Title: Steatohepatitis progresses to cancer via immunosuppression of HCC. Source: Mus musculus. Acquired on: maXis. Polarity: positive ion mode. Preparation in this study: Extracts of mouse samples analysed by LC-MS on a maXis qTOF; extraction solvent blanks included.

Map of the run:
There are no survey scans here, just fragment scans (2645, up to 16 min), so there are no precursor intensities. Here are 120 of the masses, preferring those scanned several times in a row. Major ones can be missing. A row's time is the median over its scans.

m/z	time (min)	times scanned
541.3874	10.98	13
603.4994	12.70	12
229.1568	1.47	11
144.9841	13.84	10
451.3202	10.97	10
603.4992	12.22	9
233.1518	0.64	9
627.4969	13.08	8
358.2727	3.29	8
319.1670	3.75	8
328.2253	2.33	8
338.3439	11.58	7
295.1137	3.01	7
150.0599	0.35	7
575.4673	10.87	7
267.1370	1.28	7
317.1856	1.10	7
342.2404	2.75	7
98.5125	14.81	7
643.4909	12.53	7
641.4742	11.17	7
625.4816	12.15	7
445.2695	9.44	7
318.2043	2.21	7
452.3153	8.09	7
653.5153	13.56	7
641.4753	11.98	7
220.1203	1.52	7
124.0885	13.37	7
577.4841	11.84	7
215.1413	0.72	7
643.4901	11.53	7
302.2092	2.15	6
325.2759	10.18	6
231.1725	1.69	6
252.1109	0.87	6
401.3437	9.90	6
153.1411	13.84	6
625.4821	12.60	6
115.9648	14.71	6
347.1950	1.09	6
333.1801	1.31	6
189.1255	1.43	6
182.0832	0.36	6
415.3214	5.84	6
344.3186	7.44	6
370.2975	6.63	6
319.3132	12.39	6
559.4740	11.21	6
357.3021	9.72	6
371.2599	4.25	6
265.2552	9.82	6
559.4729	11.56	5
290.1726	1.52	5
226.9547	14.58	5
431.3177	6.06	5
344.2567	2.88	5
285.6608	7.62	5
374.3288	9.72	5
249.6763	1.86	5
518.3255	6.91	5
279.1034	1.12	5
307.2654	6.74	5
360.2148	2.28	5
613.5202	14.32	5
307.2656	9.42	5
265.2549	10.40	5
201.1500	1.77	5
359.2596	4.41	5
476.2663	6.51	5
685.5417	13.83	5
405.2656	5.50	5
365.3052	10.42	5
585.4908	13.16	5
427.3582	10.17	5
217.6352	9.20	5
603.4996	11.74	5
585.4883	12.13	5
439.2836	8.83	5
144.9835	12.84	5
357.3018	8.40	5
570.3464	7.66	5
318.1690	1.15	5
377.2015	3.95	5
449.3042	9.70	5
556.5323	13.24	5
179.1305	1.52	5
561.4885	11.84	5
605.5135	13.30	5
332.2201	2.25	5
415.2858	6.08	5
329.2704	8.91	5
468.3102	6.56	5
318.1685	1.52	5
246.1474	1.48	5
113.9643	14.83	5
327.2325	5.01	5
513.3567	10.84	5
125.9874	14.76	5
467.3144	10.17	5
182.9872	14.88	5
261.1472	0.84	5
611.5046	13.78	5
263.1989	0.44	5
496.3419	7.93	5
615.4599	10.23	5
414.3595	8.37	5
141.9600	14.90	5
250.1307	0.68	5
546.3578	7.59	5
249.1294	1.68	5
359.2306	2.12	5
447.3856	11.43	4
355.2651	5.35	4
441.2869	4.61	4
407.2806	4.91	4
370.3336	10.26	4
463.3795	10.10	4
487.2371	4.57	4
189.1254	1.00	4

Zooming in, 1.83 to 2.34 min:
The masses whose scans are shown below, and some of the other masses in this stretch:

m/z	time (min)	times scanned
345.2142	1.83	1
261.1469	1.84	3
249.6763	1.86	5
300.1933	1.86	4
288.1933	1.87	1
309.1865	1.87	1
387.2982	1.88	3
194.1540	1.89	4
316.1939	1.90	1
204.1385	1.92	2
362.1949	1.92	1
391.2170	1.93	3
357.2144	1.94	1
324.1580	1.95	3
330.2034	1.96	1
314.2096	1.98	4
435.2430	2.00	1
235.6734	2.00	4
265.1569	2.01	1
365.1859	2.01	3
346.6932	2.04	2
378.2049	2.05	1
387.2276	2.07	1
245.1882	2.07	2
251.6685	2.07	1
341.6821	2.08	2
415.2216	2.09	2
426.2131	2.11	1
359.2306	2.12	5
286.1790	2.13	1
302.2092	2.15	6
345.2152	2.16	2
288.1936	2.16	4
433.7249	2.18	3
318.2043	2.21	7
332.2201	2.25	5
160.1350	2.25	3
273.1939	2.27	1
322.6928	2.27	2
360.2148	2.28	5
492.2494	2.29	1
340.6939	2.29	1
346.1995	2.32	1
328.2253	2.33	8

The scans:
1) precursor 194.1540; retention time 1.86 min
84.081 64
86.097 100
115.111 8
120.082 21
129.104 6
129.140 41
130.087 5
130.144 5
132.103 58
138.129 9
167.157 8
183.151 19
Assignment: Low-mass fragments fit 138.129 C9H16N+, 120.082 C8H10N+, 86.097 C5H12N+, 84.081 C5H10N+. Possible markers: 120.082 (phenylalanine immonium), 86.097 (leucine or isoleucine immonium), 84.081 (lysine or pipecolate immonium).

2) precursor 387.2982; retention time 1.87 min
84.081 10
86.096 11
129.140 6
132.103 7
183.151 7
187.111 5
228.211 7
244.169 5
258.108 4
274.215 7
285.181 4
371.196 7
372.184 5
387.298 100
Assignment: Low-mass fragments fit 129.140 C7H17N2+, 86.096 C5H12N+, 84.081 C5H10N+. Possible markers: 86.096 (leucine or isoleucine immonium), 84.081 (lysine or pipecolate immonium). Candidate ion formulas, none certain: C19H39N4O4+ 0.13.

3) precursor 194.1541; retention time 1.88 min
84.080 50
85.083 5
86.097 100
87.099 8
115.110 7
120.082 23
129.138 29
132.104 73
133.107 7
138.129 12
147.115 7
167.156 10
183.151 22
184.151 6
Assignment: Low-mass fragments fit 138.129 C9H16N+, 86.097 C5H12N+, 84.080 C5H10N+. Possible markers: 86.097 (leucine or isoleucine immonium), 84.080 (lysine or pipecolate immonium).

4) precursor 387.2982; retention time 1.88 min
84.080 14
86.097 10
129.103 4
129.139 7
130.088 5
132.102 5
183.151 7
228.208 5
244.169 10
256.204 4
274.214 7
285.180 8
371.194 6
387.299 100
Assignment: Low-mass fragments fit 129.139 C7H17N2+, 86.097 C5H12N+, 84.080 C5H10N+. Possible markers: 86.097 (leucine or isoleucine immonium), 84.080 (lysine or pipecolate immonium). Candidate ion formulas, none certain: C19H39N4O4+ 0.14.

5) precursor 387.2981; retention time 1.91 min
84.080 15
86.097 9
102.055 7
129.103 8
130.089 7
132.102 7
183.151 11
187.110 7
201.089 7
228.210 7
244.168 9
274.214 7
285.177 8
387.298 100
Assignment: Low-mass fragments fit 130.089 C6H12NO2+, 102.055 C4H8NO2+, 86.097 C5H12N+, 84.080 C5H10N+. Possible markers: 86.097 (leucine or isoleucine immonium), 84.080 (lysine or pipecolate immonium).

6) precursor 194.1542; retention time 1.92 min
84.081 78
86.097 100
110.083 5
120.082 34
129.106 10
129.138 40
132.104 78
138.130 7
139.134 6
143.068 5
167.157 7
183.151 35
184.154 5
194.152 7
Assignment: Low-mass fragments fit 138.130 C9H16N+, 86.097 C5H12N+, 84.081 C5H10N+. Possible markers: 86.097 (leucine or isoleucine immonium), 84.081 (lysine or pipecolate immonium).

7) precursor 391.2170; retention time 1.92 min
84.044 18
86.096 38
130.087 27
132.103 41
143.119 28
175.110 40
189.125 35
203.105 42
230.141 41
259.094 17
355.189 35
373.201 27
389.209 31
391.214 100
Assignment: Low-mass fragments fit 86.096 C5H12N+. Possible markers: 86.096 (leucine or isoleucine immonium).

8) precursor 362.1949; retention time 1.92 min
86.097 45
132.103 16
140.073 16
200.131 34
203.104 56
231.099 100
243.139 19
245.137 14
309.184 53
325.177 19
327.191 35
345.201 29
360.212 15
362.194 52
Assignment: C15H28N3O7+; most likely C15H27N3O7 as [M+H]+. No structure assigned. Confidence 0.92.
Peak formulas, by exact mass:
m/z 86.097 C5H12N+
m/z 132.103 C6H14NO2+
m/z 140.073 C7H10NO2+
m/z 203.104 C8H15N2O4+ loss of C7H13NO3
m/z 231.099 C9H15N2O5+ loss of C6H13NO2
m/z 362.194 precursor

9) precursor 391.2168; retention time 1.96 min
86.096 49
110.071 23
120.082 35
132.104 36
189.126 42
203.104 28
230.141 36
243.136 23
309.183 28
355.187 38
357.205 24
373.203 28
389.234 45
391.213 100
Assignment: Low-mass fragments fit 132.104 C6H14NO2+, 86.096 C5H12N+. Possible markers: 86.096 (leucine or isoleucine immonium).

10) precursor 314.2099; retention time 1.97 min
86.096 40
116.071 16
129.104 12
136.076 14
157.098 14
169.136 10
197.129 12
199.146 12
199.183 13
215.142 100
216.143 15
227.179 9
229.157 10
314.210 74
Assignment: C15H28N3O4+; most likely C15H27N3O4 as [M+H]+. No structure assigned. Confidence 0.92.
Candidates for C15H27N3O4 [M+H]+, with the chance of each:
Val-Pro-Val, CC(C)C(N)C(=O)N1CCCC1C(=O)NC(C(=O)O)C(C)C (0.10)
not listed (0.90)
Peak formulas, by exact mass:
m/z 86.096 C5H12N+
m/z 116.071 C5H10NO2+ loss of C10H18N2O2
m/z 129.104 C6H13N2O+ loss of C9H15NO3
m/z 136.076 C8H10NO+ loss of C7H18N2O3
m/z 157.098 C7H13N2O2+ loss of C8H15NO2
m/z 169.136 C9H17N2O+ loss of C6H11NO3
m/z 197.129 C10H17N2O2+ loss of C5H11NO2
m/z 199.146 C10H19N2O2+ loss of C5H9NO2
m/z 199.183 C11H23N2O+ loss of C4H5NO3
m/z 215.142 C10H19N2O3+ loss of C5H9NO
m/z 227.179 C12H23N2O2+ loss of C3H5NO2
m/z 229.157 C11H21N2O3+ loss of C4H7NO
m/z 314.210 precursor

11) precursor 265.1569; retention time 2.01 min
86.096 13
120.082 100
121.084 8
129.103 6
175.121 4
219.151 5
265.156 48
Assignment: [M+H]+ of C14H20N2O3; probably Phenylalanylvaline, CC(C)C(NC(=O)C(N)Cc1ccccc1)C(=O)O or a near isomer. Confidence 0.88. Class: Carboxylic acids and derivatives.
Peak formulas, by exact mass:
m/z 86.096 C5H12N+ loss of C9H9NO3
m/z 120.082 C8H10N+ loss of C6H11NO3
m/z 129.103 C6H13N2O+ loss of C8H8O2
m/z 219.151 C13H19N2O+ loss of CH2O2
m/z 265.156 precursor

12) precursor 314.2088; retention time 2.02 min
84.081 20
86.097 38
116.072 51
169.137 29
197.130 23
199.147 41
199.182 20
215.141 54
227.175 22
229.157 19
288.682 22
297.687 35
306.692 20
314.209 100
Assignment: Best ion formula, uncertain: C15H28N3O4+. This scan alone may not settle the call. Confidence 0.76.
Peak formulas, by exact mass:
m/z 84.081 C5H10N+
m/z 86.097 C5H12N+
m/z 116.072 C5H10NO2+ loss of C10H18N2O2
m/z 197.130 C10H17N2O2+ loss of C5H11NO2
m/z 199.147 C10H19N2O2+ loss of C5H9NO2
m/z 199.182 C11H23N2O+ loss of C4H5NO3
m/z 215.141 C10H19N2O3+ loss of C5H9NO
m/z 227.175 C12H23N2O2+ loss of C3H5NO2
m/z 229.157 C11H21N2O3+ loss of C4H7NO
m/z 314.209 precursor

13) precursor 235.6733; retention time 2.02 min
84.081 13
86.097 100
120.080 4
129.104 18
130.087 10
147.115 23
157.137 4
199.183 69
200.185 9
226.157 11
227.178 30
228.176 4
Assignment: Unassigned.

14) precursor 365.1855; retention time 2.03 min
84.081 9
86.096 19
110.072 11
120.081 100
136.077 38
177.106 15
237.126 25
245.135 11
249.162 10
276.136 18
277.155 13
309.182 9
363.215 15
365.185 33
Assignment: Low-mass fragments fit 86.096 C5H12N+, 84.081 C5H10N+. Possible markers: 86.096 (leucine or isoleucine immonium).

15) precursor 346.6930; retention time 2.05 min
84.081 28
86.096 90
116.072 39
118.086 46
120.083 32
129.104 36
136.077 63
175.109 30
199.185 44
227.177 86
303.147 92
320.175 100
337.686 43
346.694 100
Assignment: Low-mass fragments fit 118.086 C5H12NO2+, 116.072 C5H10NO2+, 86.096 C5H12N+, 84.081 C5H10N+. Possible markers: 86.096 (leucine or isoleucine immonium), 84.081 (lysine or pipecolate immonium).

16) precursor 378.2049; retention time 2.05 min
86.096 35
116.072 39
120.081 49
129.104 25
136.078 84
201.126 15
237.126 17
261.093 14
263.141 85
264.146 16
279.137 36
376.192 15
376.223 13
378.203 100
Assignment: Tentatively Tyr-Val-Pro, CC(C)C(NC(=O)C(N)Cc1ccc(O)cc1)C(=O)N1CCCC1C(=O)O or a related isomer (C19H27N3O5, [M+H]+). Confidence 0.51. Class: Carboxylic acids and derivatives.
Candidates for C19H27N3O5 [M+H]+, with the chance of each:
Tyr-Val-Pro, CC(C)C(NC(=O)C(N)Cc1ccc(O)cc1)C(=O)N1CCCC1C(=O)O (0.11)
Val-Tyr-Pro, CC(C)C(N)C(=O)NC(Cc1ccc(O)cc1)C(=O)N1CCCC1C(=O)O (0.08)
not listed (0.81)
Peak formulas, by exact mass:
m/z 86.096 C5H12N+
m/z 116.072 C5H10NO2+
m/z 120.081 C8H10N+
m/z 129.104 C6H13N2O+
m/z 136.078 C8H10NO+
m/z 201.126 C9H17N2O3+ loss of C10H11NO2
m/z 237.126 C12H17N2O3+ loss of C7H11NO2
m/z 263.141 C14H19N2O3+ loss of C5H9NO2
m/z 279.137 C14H19N2O4+ loss of C5H9NO
m/z 378.203 precursor

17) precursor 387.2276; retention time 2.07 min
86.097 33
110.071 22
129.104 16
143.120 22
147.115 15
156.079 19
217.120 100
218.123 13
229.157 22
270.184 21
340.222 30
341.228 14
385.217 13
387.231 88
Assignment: Best ion formula, uncertain: C17H31N4O6+. This scan alone may not settle the call. Confidence 0.58.
Peak formulas, by exact mass:
m/z 86.097 C5H12N+
m/z 110.071 C5H8N3+
m/z 129.104 C6H13N2O+
m/z 143.120 C7H15N2O+
m/z 147.115 C6H15N2O2+
m/z 156.079 C6H10N3O2+
m/z 217.120 C9H17N2O4+ loss of C8H14N2O2
m/z 229.157 C11H21N2O3+ loss of C6H10N2O3
m/z 270.184 C13H24N3O3+ loss of C4H7NO3

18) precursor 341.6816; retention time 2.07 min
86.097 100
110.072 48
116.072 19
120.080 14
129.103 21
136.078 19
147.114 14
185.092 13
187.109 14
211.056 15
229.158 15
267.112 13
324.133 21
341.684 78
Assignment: Low-mass fragments fit 116.072 C5H10NO2+, 86.097 C5H12N+. Possible markers: 86.097 (leucine or isoleucine immonium).

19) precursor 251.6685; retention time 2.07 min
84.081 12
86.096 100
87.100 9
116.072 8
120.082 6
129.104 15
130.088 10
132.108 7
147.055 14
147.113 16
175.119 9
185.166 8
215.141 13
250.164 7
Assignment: Unassigned.

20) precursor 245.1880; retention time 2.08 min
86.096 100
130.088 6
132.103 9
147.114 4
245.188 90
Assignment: Level 3: C12H24N2O3 | [M+H]+ | Leucylleucine or isomer | C(CC(C)C)(NC(=O)C(N)CC(C)C)C(=O)O Ambiguous: H-Leu-Ile-OH (CCC(C)C(NC(=O)C(N)CC(C)C)C(=O)O) fits too.
Peak formulas, by exact mass:
m/z 86.096 C5H12N+ loss of C7H13NO3
m/z 132.103 C6H14NO2+ loss of C6H11NO
m/z 147.114 C6H15N2O2+ loss of C6H10O
m/z 245.188 precursor

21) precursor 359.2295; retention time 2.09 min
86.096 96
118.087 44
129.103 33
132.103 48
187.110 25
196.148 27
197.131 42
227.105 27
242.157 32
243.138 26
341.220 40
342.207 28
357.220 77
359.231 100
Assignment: C16H31N4O5+; most likely C16H30N4O5 as [M+H]+. No structure assigned. Confidence 0.97.
Peak formulas, by exact mass:
m/z 86.096 C5H12N+
m/z 118.087 C5H12NO2+
m/z 129.103 C6H13N2O+
m/z 132.103 C6H14NO2+
m/z 187.110 C8H15N2O3+ loss of C8H16N2O2
m/z 197.131 C10H17N2O2+ loss of C6H14N2O3
m/z 227.105 C10H15N2O4+ loss of C6H16N2O
m/z 341.220 C16H29N4O4+ loss of H2O
m/z 342.207 C16H28N3O5+ loss of NH3
m/z 359.231 precursor

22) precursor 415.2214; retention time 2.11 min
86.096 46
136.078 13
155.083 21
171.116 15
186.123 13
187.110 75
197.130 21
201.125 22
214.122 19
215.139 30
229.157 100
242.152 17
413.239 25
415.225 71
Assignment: C18H31N4O7+; most likely C18H30N4O7 as [M+H]+. No structure assigned. Confidence 0.86. Class: Polypeptides. This scan alone may not settle the call.
Peak formulas, by exact mass:
m/z 86.096 C5H12N+
m/z 136.078 C8H10NO+
m/z 155.083 C7H11N2O2+
m/z 187.110 C8H15N2O3+
m/z 197.130 C10H17N2O2+
m/z 201.125 C9H17N2O3+
m/z 215.139 C10H19N2O3+
m/z 229.157 C11H21N2O3+ loss of C7H10N2O4
m/z 242.152 C11H20N3O3+ loss of C7H11NO4
m/z 415.225 precursor

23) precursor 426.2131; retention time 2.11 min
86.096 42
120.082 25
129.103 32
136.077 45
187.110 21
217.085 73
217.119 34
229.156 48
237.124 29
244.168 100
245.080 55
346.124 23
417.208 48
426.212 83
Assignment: Low-mass fragments fit 86.096 C5H12N+. Possible markers: 86.096 (leucine or isoleucine immonium).

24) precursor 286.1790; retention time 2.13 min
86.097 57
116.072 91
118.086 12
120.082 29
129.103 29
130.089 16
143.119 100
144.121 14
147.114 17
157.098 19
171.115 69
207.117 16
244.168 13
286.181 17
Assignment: C13H24N3O4+; most likely C13H23N3O4 as [M+H]+. No structure assigned. Confidence 0.94. Class: Carboxylic acids and derivatives.
Candidates for C13H23N3O4 [M+H]+, with the chance of each:
Gly-Leu-Pro, CC(C)CC(NC(=O)CN)C(=O)N1CCCC1C(=O)O (0.26)
Gly-Ile-Pro, CCC(C)C(NC(=O)CN)C(=O)N1CCCC1C(=O)O (0.11)
CC(C)CC(N)C(=O)NCC(=O)N1CCCC1C(=O)O (0.05)
not listed (0.58)
Peak formulas, by exact mass:
m/z 86.097 C5H12N+
m/z 116.072 C5H10NO2+ loss of C8H14N2O2
m/z 118.086 C5H12NO2+ loss of C8H12N2O2
m/z 120.082 C8H10N+ loss of C5H14N2O4
m/z 129.103 C6H13N2O+ loss of C7H11NO3
m/z 143.119 C7H15N2O+ loss of C6H9NO3
m/z 147.114 C6H15N2O2+ loss of C7H9NO2
m/z 157.098 C7H13N2O2+ loss of C6H11NO2
m/z 171.115 C8H15N2O2+ loss of C5H9NO2
m/z 244.168 C11H22N3O3+ loss of C2H2O
m/z 286.181 precursor

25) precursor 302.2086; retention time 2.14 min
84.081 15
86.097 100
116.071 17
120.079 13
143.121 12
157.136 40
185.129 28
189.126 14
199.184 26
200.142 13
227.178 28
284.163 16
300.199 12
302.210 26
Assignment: C14H28N3O4+; most likely C14H27N3O4 as [M+H]+. No structure assigned. Confidence 0.87.
Candidates for C14H27N3O4 [M+H]+, with the chance of each:
Ala-Ile-Val, CCC(C)C(NC(=O)C(C)N)C(=O)NC(C(=O)O)C(C)C (0.06)
Ala-Leu-Val, CC(C)CC(NC(=O)C(C)N)C(=O)NC(C(=O)O)C(C)C (0.04)
not listed (0.90)
Peak formulas, by exact mass:
m/z 84.081 C5H10N+
m/z 86.097 C5H12N+
m/z 116.071 C5H10NO2+ loss of C9H18N2O2
m/z 157.136 C8H17N2O+ loss of C6H11NO3
m/z 185.129 C9H17N2O2+ loss of C5H11NO2
m/z 189.126 C8H17N2O3+ loss of C6H11NO
m/z 200.142 C9H18N3O2+ loss of C5H10O2
m/z 227.178 C12H23N2O2+ loss of C2H5NO2
m/z 302.210 precursor

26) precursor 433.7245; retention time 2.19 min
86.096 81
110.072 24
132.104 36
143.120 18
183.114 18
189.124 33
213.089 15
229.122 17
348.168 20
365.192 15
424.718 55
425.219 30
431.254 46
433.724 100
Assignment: Low-mass fragments fit 86.096 C5H12N+. Possible markers: 86.096 (leucine or isoleucine immonium).

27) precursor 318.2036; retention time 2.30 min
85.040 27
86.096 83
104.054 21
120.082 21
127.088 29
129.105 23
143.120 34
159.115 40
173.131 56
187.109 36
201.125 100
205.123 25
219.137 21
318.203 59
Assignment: Best ion formula, uncertain: C14H28N3O5+. Confidence 0.83.
Candidates for C14H27N3O5 [M+H]+, with the chance of each:
Leu-Ser-Val, CC(C)CC(N)C(=O)NC(CO)C(=O)NC(C(=O)O)C(C)C (0.14)
Ile-Ser-Val, CCC(C)C(N)C(=O)NC(CO)C(=O)NC(C(=O)O)C(C)C (0.12)
Ser-Val-Ile, CCC(C)C(NC(=O)C(NC(=O)C(N)CO)C(C)C)C(=O)O (0.09)
Ser-Ile-Val, CCC(C)C(NC(=O)C(N)CO)C(=O)NC(C(=O)O)C(C)C (0.09)
Ser-Leu-Val, CC(C)CC(NC(=O)C(N)CO)C(=O)NC(C(=O)O)C(C)C (0.08)
not listed (0.48)
Peak formulas, by exact mass:
m/z 85.040 C3H5N2O+
m/z 86.096 C5H12N+
m/z 120.082 C8H10N+
m/z 127.088 C6H11N2O+ loss of C8H17NO4
m/z 143.120 C7H15N2O+ loss of C7H13NO4
m/z 159.115 C7H15N2O2+ loss of C7H13NO3
m/z 173.131 C8H17N2O2+ loss of C6H11NO3
m/z 187.109 C8H15N2O3+ loss of C6H13NO2
m/z 201.125 C9H17N2O3+ loss of C5H11NO2
m/z 205.123 C13H17O2+
m/z 219.137 C9H19N2O4+ loss of C5H9NO
m/z 318.203 precursor

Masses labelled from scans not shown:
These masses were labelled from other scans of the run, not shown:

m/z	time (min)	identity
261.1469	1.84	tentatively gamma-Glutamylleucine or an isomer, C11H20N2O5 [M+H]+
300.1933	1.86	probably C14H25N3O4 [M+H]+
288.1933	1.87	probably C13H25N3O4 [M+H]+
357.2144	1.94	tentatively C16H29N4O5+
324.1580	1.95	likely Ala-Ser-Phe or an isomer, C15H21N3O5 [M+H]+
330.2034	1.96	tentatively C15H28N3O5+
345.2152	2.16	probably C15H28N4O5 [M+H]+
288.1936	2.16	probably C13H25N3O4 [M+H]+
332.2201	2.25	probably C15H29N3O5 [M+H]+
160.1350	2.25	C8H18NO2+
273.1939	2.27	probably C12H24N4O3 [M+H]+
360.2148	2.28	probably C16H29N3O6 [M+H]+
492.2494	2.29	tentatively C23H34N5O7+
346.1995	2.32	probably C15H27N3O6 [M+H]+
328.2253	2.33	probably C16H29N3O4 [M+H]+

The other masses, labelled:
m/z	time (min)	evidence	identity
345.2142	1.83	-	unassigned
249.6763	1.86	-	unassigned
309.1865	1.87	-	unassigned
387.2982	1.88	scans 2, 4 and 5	unassigned
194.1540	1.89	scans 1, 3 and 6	unassigned
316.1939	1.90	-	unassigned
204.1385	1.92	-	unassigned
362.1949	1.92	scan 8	probably C15H27N3O7 [M+H]+
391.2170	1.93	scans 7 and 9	unassigned
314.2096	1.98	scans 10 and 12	probably C15H27N3O4 [M+H]+
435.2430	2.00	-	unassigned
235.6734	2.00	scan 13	unassigned
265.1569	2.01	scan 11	likely Phenylalanylvaline or an isomer, C14H20N2O3 [M+H]+
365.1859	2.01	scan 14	unassigned
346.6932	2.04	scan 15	unassigned
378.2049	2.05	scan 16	tentatively Tyr-Val-Pro or an isomer, C19H27N3O5 [M+H]+
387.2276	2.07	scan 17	tentatively C17H31N4O6+
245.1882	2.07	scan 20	tentatively Leucylleucine or an isomer, C12H24N2O3 [M+H]+
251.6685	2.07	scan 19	unassigned
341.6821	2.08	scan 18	unassigned
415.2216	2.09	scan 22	probably C18H30N4O7 [M+H]+
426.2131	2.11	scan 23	unassigned
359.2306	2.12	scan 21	probably C16H30N4O5 [M+H]+
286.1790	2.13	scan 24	probably C13H23N3O4 [M+H]+
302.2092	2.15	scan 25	probably C14H27N3O4 [M+H]+
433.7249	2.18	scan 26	unassigned
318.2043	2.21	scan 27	tentatively C14H28N3O5+
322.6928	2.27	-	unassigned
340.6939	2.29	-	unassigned